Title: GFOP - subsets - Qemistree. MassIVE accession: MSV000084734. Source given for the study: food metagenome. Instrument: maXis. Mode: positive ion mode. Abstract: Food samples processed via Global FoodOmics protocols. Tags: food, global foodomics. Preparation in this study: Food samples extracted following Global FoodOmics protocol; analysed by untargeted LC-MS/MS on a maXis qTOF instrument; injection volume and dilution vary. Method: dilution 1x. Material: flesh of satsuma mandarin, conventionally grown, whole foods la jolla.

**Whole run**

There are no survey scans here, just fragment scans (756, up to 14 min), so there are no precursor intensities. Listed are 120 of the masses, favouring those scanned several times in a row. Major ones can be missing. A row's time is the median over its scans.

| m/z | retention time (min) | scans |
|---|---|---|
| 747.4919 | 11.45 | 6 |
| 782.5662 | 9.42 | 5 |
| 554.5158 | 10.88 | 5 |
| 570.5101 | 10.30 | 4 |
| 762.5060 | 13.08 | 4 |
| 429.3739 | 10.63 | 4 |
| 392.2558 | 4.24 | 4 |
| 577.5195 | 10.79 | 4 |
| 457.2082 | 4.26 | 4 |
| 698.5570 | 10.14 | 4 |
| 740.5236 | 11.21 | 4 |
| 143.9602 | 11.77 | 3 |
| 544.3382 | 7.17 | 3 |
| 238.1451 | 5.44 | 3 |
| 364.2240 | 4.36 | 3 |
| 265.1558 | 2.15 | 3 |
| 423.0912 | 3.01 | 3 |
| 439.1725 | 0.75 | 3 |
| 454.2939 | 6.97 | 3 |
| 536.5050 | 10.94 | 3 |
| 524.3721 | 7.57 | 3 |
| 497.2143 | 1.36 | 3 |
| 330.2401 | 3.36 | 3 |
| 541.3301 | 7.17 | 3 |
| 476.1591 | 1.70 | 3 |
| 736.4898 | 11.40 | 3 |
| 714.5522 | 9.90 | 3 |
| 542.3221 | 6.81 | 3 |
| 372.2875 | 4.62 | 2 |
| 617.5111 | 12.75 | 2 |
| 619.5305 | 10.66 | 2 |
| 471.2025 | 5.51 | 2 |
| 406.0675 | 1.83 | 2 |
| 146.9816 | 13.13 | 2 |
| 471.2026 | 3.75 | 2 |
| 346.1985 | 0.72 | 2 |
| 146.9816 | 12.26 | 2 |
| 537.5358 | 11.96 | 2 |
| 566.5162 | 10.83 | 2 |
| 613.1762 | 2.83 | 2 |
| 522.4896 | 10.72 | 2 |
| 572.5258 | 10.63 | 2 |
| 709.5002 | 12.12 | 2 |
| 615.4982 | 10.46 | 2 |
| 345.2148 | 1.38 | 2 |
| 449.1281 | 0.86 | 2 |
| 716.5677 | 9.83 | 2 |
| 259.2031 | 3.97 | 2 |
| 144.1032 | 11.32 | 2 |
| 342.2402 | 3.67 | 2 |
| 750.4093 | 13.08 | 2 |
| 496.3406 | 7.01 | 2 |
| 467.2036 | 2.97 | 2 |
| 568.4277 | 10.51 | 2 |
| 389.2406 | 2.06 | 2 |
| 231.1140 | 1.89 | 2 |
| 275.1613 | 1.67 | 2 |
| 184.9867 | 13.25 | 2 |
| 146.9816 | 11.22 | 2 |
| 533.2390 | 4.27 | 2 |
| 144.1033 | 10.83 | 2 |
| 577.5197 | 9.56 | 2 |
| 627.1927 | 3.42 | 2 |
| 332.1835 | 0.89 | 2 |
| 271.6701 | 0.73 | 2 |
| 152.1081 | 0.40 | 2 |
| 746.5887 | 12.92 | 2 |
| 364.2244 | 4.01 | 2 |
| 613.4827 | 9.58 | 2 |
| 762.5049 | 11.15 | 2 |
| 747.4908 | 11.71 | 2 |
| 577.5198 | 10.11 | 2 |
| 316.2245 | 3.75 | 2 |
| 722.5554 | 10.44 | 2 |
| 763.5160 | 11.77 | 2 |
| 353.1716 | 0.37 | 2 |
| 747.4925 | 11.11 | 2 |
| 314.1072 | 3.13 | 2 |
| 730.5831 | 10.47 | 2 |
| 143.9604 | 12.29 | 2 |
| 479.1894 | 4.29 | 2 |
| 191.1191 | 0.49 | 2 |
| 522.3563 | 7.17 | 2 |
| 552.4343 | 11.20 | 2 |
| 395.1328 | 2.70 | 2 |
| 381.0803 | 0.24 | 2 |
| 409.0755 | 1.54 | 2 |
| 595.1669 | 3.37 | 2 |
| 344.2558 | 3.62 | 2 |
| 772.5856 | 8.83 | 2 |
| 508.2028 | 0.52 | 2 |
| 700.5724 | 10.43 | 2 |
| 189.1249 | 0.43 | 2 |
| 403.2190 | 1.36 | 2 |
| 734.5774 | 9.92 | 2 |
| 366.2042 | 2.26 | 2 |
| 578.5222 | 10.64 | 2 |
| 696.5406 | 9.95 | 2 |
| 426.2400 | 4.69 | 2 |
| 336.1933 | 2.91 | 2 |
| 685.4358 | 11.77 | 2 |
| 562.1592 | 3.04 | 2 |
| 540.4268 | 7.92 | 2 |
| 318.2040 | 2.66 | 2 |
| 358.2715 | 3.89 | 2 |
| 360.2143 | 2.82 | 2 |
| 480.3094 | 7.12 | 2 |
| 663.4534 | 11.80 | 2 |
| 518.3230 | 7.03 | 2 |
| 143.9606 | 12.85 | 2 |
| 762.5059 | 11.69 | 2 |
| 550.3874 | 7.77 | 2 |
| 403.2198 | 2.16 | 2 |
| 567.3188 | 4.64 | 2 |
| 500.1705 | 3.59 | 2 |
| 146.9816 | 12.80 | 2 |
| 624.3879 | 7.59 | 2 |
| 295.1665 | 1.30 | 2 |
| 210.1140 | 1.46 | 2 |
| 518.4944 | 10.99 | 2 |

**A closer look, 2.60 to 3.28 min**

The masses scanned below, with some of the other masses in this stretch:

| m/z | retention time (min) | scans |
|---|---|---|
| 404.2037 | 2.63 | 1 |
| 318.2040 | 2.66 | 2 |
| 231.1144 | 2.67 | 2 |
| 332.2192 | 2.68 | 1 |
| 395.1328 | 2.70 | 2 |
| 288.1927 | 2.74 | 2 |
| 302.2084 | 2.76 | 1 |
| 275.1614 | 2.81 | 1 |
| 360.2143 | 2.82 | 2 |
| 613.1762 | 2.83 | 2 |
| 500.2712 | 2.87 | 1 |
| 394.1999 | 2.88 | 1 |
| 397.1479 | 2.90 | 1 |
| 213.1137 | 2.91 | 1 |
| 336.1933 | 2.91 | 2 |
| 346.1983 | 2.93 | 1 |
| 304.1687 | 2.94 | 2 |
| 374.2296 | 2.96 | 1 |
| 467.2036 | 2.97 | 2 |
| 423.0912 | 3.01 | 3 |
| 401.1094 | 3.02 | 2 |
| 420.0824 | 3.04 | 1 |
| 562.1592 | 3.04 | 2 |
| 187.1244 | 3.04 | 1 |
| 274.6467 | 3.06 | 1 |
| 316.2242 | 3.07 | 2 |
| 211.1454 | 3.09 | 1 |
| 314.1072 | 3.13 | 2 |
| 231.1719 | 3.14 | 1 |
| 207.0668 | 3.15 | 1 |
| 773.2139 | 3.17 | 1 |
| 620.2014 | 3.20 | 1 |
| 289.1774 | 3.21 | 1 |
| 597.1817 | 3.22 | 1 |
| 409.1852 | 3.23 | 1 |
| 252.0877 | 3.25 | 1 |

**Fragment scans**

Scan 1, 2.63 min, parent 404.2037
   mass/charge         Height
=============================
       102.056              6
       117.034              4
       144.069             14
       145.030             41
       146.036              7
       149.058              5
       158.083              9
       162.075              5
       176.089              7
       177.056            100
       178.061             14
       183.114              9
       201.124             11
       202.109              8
Mass differences fit C8H13NO5 to 201.124. Small ions: 102.056 C4H8NO2+.

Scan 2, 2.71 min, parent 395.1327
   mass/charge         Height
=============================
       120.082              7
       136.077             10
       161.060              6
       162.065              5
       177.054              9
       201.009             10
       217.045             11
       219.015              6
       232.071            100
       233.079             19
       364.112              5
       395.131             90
[M+Na]+ of C17H24O9; probably Syringin, COc1cc(C=CCO)cc(OC)c1OC1OC(CO)C(O)C(O)C1O or a near isomer. Likely class: Organooxygen compounds.
Annotated peaks: 395.131 precursor; 233.079 C11H14NaO4+; 219.015 C7H7O8+; 177.054 C8H10NaO3+

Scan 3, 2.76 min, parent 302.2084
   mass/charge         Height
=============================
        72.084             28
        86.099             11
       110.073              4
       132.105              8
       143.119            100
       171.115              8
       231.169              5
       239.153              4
Small ions: 86.099 C5H12N+. Tentative formulas, best first: C14H28N3O4+ 0.20.

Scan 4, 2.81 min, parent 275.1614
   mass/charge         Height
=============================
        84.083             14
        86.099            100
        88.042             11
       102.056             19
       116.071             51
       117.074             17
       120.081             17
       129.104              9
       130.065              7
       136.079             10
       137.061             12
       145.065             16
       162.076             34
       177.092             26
Likely formula C12H22N2O5 ([M+H]+, ion C12H23N2O5+). Likely class: Carboxylic acids and derivatives.
Annotated peaks: 177.092 C11H13O2+; 162.076 C6H12NO4+; 145.065 C10H9O+; 137.061 C8H9O2+; 130.065 C9H8N+; 129.104 C6H13N2O+; 120.081 C8H10N+; 116.071 C5H10NO2+; 102.056 C4H8NO2+; 84.083 C5H10N+

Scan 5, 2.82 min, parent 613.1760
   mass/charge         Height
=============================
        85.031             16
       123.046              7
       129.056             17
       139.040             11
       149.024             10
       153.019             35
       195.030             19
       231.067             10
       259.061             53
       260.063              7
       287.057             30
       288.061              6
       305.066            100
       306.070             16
Level 3: related to the [M+H]+ ion of Taxifolin-3-glucoside, O=C1c2c(O)cc(O)cc2OC(c2ccc(O)c(O)c2)C1OC1OC(CO)C(O)C(O)C1O, with +C6H10O4 (+146.0579 Da). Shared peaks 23, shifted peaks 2. Formula C27H32O16, [M+H]+. The scaffold is a hypothesis.
Annotated peaks: 305.066 C15H13O7+; 287.057 C15H11O6+; 259.061 C14H11O5+; 231.067 C13H11O4+; 195.030 C9H7O5+; 153.019 C7H5O4+; 149.024 C8H5O3+; 139.040 C7H7O3+; 123.046 C7H7O2+

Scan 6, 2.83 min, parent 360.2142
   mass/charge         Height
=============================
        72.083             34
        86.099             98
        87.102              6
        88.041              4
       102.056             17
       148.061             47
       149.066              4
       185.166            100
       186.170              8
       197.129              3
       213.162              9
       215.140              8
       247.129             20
Likely formula C16H29N3O6 ([M+H]+, ion C16H30N3O6+). Likely class: Polypeptides.
Annotated peaks: 247.129 C10H19N2O5+; 215.140 C10H19N2O3+; 213.162 C11H21N2O2+; 185.166 C10H21N2O+; 148.061 C5H10NO4+; 102.056 C4H8NO2+; 86.099 C5H12N+
Ranked candidates for C16H29N3O6 [M+H]+: Leu-Val-Glu, CC(C)CC(N)C(=O)NC(C(=O)NC(CCC(=O)O)C(=O)O)C(C)C 0.18; Ile-Val-Glu, CCC(C)C(N)C(=O)NC(C(=O)NC(CCC(=O)O)C(=O)O)C(C)C 0.09; Val-Leu-Glu, CC(C)CC(NC(=O)C(N)C(C)C)C(=O)NC(CCC(=O)O)C(=O)O 0.04; other 0.69

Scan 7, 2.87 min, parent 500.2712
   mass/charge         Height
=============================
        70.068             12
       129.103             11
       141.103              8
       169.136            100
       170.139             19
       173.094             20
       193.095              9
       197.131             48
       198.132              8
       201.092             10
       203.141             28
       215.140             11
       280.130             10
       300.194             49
Likely formula C22H37N5O8 ([M+H]+, ion C22H38N5O8+). Likely class: Polypeptides.
Annotated peaks: 300.194 C14H26N3O4+; 215.140 C10H19N2O3+; 203.141 C9H19N2O3+; 201.092 C13H13O2+; 197.131 C10H17N2O2+; 193.095 C5H13N4O4+; 173.094 C7H13N2O3+; 169.136 C9H17N2O+; 141.103 C7H13N2O+; 129.103 C6H13N2O+

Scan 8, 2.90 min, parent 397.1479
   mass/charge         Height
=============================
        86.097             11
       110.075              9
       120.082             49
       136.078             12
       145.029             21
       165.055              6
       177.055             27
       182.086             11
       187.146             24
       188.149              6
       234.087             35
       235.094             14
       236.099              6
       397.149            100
Mass differences fit C6H10O5 to 235.094. Small ions: 120.082 C8H10N+, 86.097 C5H12N+. Possible markers: 120.082 (phenylalanine immonium), 86.097 (leucine or isoleucine immonium).

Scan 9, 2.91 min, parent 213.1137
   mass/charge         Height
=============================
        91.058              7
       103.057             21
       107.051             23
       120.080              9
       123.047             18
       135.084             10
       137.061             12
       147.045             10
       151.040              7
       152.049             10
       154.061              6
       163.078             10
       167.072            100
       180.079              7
Likely formula C11H16O4 ([M+H]+, ion C11H17O4+). Likely class: Phenols.
Annotated peaks: 167.072 C9H11O3+; 163.078 C10H11O2+; 151.040 C8H7O3+; 147.045 C9H7O2+; 137.061 C8H9O2+; 123.047 C7H7O2+; 107.051 C7H7O+

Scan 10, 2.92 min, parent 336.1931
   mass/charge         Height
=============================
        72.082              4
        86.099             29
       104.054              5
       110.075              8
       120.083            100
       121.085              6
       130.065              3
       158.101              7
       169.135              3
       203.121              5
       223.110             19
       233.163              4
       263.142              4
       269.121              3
Likely formula C17H25N3O4 ([M+H]+, ion C17H26N3O4+).
Annotated peaks: 223.110 C11H15N2O3+; 203.121 C12H15N2O+; 120.083 C8H10N+
Ranked candidates for C17H25N3O4 [M+H]+: Phe-Leu-Gly, CC(C)CC(NC(=O)C(N)Cc1ccccc1)C(=O)NCC(=O)O 0.11; Phe-Ile-Gly, CCC(C)C(NC(=O)C(N)Cc1ccccc1)C(=O)NCC(=O)O 0.10; other 0.79

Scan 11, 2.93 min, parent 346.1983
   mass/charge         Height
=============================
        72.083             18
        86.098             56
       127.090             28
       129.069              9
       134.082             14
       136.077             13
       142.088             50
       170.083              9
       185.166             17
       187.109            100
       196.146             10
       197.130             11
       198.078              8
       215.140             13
Likely formula C15H27N3O6 ([M+H]+, ion C15H28N3O6+).
Annotated peaks: 215.140 C10H19N2O3+; 198.078 C9H12NO4+; 197.130 C10H17N2O2+; 196.146 C10H18N3O+; 187.109 C8H15N2O3+; 185.166 C10H21N2O+; 170.083 C8H12NO3+; 142.088 C7H12NO2+; 136.077 C8H10NO+; 134.082 C5H12NO3+; 86.098 C5H12N+

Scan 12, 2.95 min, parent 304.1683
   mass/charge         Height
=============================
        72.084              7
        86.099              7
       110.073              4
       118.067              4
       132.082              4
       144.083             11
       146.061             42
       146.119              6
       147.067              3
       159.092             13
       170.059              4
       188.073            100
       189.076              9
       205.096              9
[M+H]+ of C16H21N3O3; a weak lead is Val-trp, CC(C)C(N)C(=O)NC(Cc1c[nH]c2ccccc12)C(=O)O or something close to it. Likely class: Carboxylic acids and derivatives.
Annotated peaks: 188.073 C11H10NO2+; 159.092 C10H11N2+; 146.119 C7H16NO2+; 146.061 C9H8NO+; 144.083 C10H10N+; 110.073 C5H8N3+

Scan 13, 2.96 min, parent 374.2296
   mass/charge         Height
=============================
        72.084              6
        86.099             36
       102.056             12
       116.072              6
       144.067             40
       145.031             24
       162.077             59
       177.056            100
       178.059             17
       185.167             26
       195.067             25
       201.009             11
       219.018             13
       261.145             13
Ion formula probably C17H32N3O6+.
Annotated peaks: 261.145 C11H21N2O5+; 195.067 C10H11O4+; 185.167 C10H21N2O+; 177.056 C10H9O3+; 162.077 C6H12NO4+; 145.031 C9H5O2+; 144.067 C6H10NO3+; 116.072 C5H10NO2+; 102.056 C4H8NO2+

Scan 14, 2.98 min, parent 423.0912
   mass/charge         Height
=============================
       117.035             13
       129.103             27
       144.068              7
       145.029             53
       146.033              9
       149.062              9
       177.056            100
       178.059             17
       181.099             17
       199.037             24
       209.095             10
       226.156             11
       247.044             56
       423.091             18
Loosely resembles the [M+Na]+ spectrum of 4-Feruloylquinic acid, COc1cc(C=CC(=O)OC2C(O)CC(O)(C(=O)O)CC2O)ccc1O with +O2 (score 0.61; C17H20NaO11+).

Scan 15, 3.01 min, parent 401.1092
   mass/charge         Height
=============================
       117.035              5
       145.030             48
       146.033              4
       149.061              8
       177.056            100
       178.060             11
Likely formula C17H20O11 ([M+H]+, ion C17H21O11+).
Annotated peaks: 177.056 C10H9O3+; 149.061 C9H9O2+; 145.030 C9H5O2+; 117.035 C8H5O+

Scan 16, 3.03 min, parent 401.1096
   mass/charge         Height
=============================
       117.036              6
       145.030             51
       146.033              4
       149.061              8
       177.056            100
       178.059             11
Likely formula C17H20O11 ([M+H]+, ion C17H21O11+).
Annotated peaks: 177.056 C10H9O3+; 149.061 C9H9O2+; 145.030 C9H5O2+; 117.036 C8H5O+

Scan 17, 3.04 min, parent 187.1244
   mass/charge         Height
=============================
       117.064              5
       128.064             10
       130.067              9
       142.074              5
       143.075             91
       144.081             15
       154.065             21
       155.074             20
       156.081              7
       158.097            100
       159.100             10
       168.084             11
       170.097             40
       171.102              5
Tentatively Tetrahydroharman, CC1NCCc2c1[nH]c1ccccc21 (C12H14N2, [M+H]+).
Annotated peaks: 170.097 C12H12N+; 158.097 C11H12N+; 156.081 C11H10N+; 130.067 C9H8N+
Ranked candidates for C12H14N2 [M+H]+: Tetrahydroharman, CC1NCCc2c1[nH]c1ccccc21 0.63; 1-methyl-2,3,4,5-tetrahydro-1H-pyrido[4,3-b]indole, CC1NCCc2[nH]c3ccccc3c21 0.06; other 0.31

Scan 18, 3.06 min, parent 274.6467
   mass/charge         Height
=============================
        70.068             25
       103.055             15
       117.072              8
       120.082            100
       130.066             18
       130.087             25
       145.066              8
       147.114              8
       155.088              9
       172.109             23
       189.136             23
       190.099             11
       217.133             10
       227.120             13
Unassigned.

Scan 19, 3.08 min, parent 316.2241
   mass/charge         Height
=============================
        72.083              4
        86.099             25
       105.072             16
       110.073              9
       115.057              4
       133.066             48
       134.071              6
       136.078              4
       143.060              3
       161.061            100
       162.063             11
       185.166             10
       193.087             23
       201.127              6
Likely formula C15H29N3O4 ([M+H]+, ion C15H30N3O4+). A better scan would help confirm this.
Annotated peaks: 201.127 C9H17N2O3+; 185.166 C10H21N2O+; 161.061 C10H9O2+; 133.066 C9H9O+; 110.073 C5H8N3+; 105.072 C8H9+; 72.083 C4H10N+
Ranked candidates for C15H29N3O4 [M+H]+: Leu-Ile-Ala, CCC(C)C(NC(=O)C(N)CC(C)C)C(=O)NC(C)C(=O)O 0.08; Ile-Ile-Ala, CCC(C)C(N)C(=O)NC(C(=O)NC(C)C(=O)O)C(C)CC 0.04; Leu-Leu-Ala, CC(C)CC(N)C(=O)NC(CC(C)C)C(=O)NC(C)C(=O)O 0.03; other 0.85

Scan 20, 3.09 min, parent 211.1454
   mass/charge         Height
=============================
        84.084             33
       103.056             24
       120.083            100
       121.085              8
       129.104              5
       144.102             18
Ion formula probably C11H19N2O2+. This ion alone may not settle the call.
Annotated peaks: 144.102 C7H14NO2+; 129.104 C6H13N2O+; 120.083 C8H10N+; 103.056 C8H7+

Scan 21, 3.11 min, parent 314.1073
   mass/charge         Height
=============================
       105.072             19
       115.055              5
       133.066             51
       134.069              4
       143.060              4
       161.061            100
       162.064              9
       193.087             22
The ion is C14H20NO5S+.
Annotated peaks: 193.087 C11H13O3+; 161.061 C10H9O2+; 133.066 C9H9O+; 115.055 C9H7+; 105.072 C8H9+

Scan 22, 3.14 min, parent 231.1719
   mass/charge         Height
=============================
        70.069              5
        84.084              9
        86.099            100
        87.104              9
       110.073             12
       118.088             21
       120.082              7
[M+H]+ of C11H22N2O3; a weak lead is H-Ile-Val-OH, CCC(C)C(N)C(=O)NC(C(=O)O)C(C)C or something close to it. Likely class: Carboxylic acids and derivatives.
Annotated peaks: 120.082 C8H10N+; 118.088 C5H12NO2+; 86.099 C5H12N+
Ranked candidates for C11H22N2O3 [M+H]+: H-Ile-Val-OH, CCC(C)C(N)C(=O)NC(C(=O)O)C(C)C 0.49; Leucylvaline, CC(C)CC(N)C(=O)NC(C(=O)O)C(C)C 0.06; other 0.45

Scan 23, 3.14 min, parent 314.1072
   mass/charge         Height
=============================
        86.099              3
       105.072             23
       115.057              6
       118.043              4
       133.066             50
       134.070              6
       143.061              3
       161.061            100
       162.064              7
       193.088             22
The ion is C14H20NO5S+.
Annotated peaks: 193.088 C11H13O3+; 161.061 C10H9O2+; 133.066 C9H9O+; 115.057 C9H7+; 105.072 C8H9+

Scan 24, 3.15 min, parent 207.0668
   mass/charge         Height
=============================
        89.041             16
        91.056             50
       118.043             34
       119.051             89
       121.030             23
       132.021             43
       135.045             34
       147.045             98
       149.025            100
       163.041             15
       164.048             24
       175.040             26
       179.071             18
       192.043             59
The ion is C11H11O4+. Likely class: Cinnamic acids and derivatives.
Annotated peaks: 179.071 C10H11O3+; 175.040 C10H7O3+; 163.041 C9H7O3+; 149.025 C8H5O3+; 147.045 C9H7O2+; 135.045 C8H7O2+; 121.030 C7H5O2+; 119.051 C8H7O+; 91.056 C7H7+; 89.041 C7H5+

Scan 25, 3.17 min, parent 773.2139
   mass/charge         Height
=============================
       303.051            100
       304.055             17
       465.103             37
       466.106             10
[M+H]+ of C33H40O21; a weak lead is CC1OC(OCC2OC(Oc3cc(O)c4c(=O)c(OC5OC(CO)C(O)C(O)C5O)c(-c5ccc(O)c(O)c5)oc4c3)C(O)C(O)C2O)C(O)C(O)C1O or something close to it. Likely class: Flavonoids.
Annotated peaks: 465.103 C21H21O12+; 303.051 C15H11O7+

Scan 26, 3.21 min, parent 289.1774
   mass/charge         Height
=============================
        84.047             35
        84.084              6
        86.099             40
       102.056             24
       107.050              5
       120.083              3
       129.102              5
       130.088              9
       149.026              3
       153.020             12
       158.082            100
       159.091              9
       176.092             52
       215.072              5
Likely formula C13H24N2O5 ([M+H]+, ion C13H25N2O5+). Likely class: Carboxylic acids and derivatives.
Annotated peaks: 176.092 C7H14NO4+; 158.082 C7H12NO3+; 153.020 C7H5O4+; 130.088 C6H12NO2+; 129.102 C6H13N2O+; 107.050 C7H7O+; 102.056 C4H8NO2+; 86.099 C5H12N+
Ranked candidates for C13H24N2O5 [M+H]+: CCOC(=O)C(CCC(=O)O)NC(=O)C(N)C(C)CC (in silico) 0.13; other 0.87

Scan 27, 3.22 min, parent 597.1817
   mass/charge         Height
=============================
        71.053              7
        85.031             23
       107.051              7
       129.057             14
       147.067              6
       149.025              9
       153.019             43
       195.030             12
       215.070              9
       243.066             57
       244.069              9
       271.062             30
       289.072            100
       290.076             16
Likely formula C27H32O15 ([M+H]+, ion C27H33O15+). Likely class: Flavonoids.
Annotated peaks: 289.072 C15H13O6+; 271.062 C15H11O5+; 243.066 C14H11O4+; 215.070 C13H11O3+; 195.030 C9H7O5+; 153.019 C7H5O4+; 149.025 C8H5O3+; 147.067 C6H11O4+; 129.057 C6H9O3+; 107.051 C7H7O+

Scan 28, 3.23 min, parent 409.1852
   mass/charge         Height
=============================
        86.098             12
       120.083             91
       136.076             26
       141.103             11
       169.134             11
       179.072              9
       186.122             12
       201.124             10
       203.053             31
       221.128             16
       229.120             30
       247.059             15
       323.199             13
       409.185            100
Mass differences fit C6H12O6 to 229.120. Small ions: 120.083 C8H10N+, 86.098 C5H12N+. Possible markers: 120.083 (phenylalanine immonium).

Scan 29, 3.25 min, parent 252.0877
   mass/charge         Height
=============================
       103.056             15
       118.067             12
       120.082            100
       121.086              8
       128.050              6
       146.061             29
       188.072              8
Tentatively n-carboxyacetyl-d-phenylalanine, O=C(O)CC(=O)NC(Cc1ccccc1)C(=O)O (C12H13NO5, [M+H]+).
Annotated peaks: 188.072 C11H10NO2+; 146.061 C9H8NO+; 128.050 C9H6N+; 120.082 C8H10N+; 118.067 C8H8N+; 103.056 C8H7+
Ranked candidates for C12H13NO5 [M+H]+: n-carboxyacetyl-d-phenylalanine, O=C(O)CC(=O)NC(Cc1ccccc1)C(=O)O 0.52; other 0.48

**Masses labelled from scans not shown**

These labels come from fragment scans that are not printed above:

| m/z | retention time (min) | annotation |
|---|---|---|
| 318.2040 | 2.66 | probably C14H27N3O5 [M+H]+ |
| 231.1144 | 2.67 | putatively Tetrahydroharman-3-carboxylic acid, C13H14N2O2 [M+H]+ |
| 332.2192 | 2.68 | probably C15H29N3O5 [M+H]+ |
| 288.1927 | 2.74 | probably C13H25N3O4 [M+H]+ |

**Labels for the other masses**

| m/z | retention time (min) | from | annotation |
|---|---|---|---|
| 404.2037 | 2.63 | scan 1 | unlabelled |
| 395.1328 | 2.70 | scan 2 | likely Syringin or an isomer, C17H24O9 [M+Na]+ |
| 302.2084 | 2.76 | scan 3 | unlabelled |
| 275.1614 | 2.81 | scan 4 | probably C12H22N2O5 [M+H]+ |
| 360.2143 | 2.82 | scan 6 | probably C16H29N3O6 [M+H]+ |
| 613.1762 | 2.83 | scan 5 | probably C27H32O16 [M+H]+ |
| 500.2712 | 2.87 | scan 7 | probably C22H37N5O8 [M+H]+ |
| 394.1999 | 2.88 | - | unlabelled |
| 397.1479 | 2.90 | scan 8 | unlabelled |
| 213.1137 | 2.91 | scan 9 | probably C11H16O4 [M+H]+ |
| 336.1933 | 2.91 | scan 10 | probably C17H25N3O4 [M+H]+ |
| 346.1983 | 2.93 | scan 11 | probably C15H27N3O6 [M+H]+ |
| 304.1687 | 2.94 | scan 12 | tentatively Val-trp or an isomer, C16H21N3O3 [M+H]+ |
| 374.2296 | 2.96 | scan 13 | tentatively C17H32N3O6+ |
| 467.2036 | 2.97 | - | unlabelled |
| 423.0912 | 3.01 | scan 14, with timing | probably [M+Na]+ of the molecule that gives 401.1094 (C17H20O11) |
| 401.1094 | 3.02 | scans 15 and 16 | probably C17H20O11 [M+H]+ |
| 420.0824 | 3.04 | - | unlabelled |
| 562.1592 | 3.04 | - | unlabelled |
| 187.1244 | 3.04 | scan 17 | tentatively Tetrahydroharman, C12H14N2 [M+H]+ |
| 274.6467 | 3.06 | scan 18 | unlabelled |
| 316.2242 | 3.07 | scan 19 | probably C15H29N3O4 [M+H]+ |
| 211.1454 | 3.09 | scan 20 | tentatively C11H19N2O2+ |
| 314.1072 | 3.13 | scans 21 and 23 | C14H20NO5S+ |
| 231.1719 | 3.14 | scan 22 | tentatively H-Ile-Val-OH or an isomer, C11H22N2O3 [M+H]+ |
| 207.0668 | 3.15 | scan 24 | C11H11O4+ |
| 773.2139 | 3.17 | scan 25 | tentatively CC1OC(OCC2OC(Oc3cc(O)c4c(=O)c(OC5OC(CO)C(O)C(O)C5O)c(-c5ccc(O)c(O)c5)oc4c3)C(O)C(O)C2O)C(O)C(O)C1O or an isomer, C33H40O21 [M+H]+ |
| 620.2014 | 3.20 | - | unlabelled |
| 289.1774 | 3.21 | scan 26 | probably C13H24N2O5 [M+H]+ |
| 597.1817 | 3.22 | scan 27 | probably C27H32O15 [M+H]+ |
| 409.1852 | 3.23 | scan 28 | unlabelled |
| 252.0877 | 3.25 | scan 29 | tentatively n-carboxyacetyl-d-phenylalanine, C12H13NO5 [M+H]+ |

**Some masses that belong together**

- At 3.02 min, 2 masses probably come from one molecule, C17H20O11: 401.1094 [M+H]+ and 423.0912 [M+Na]+.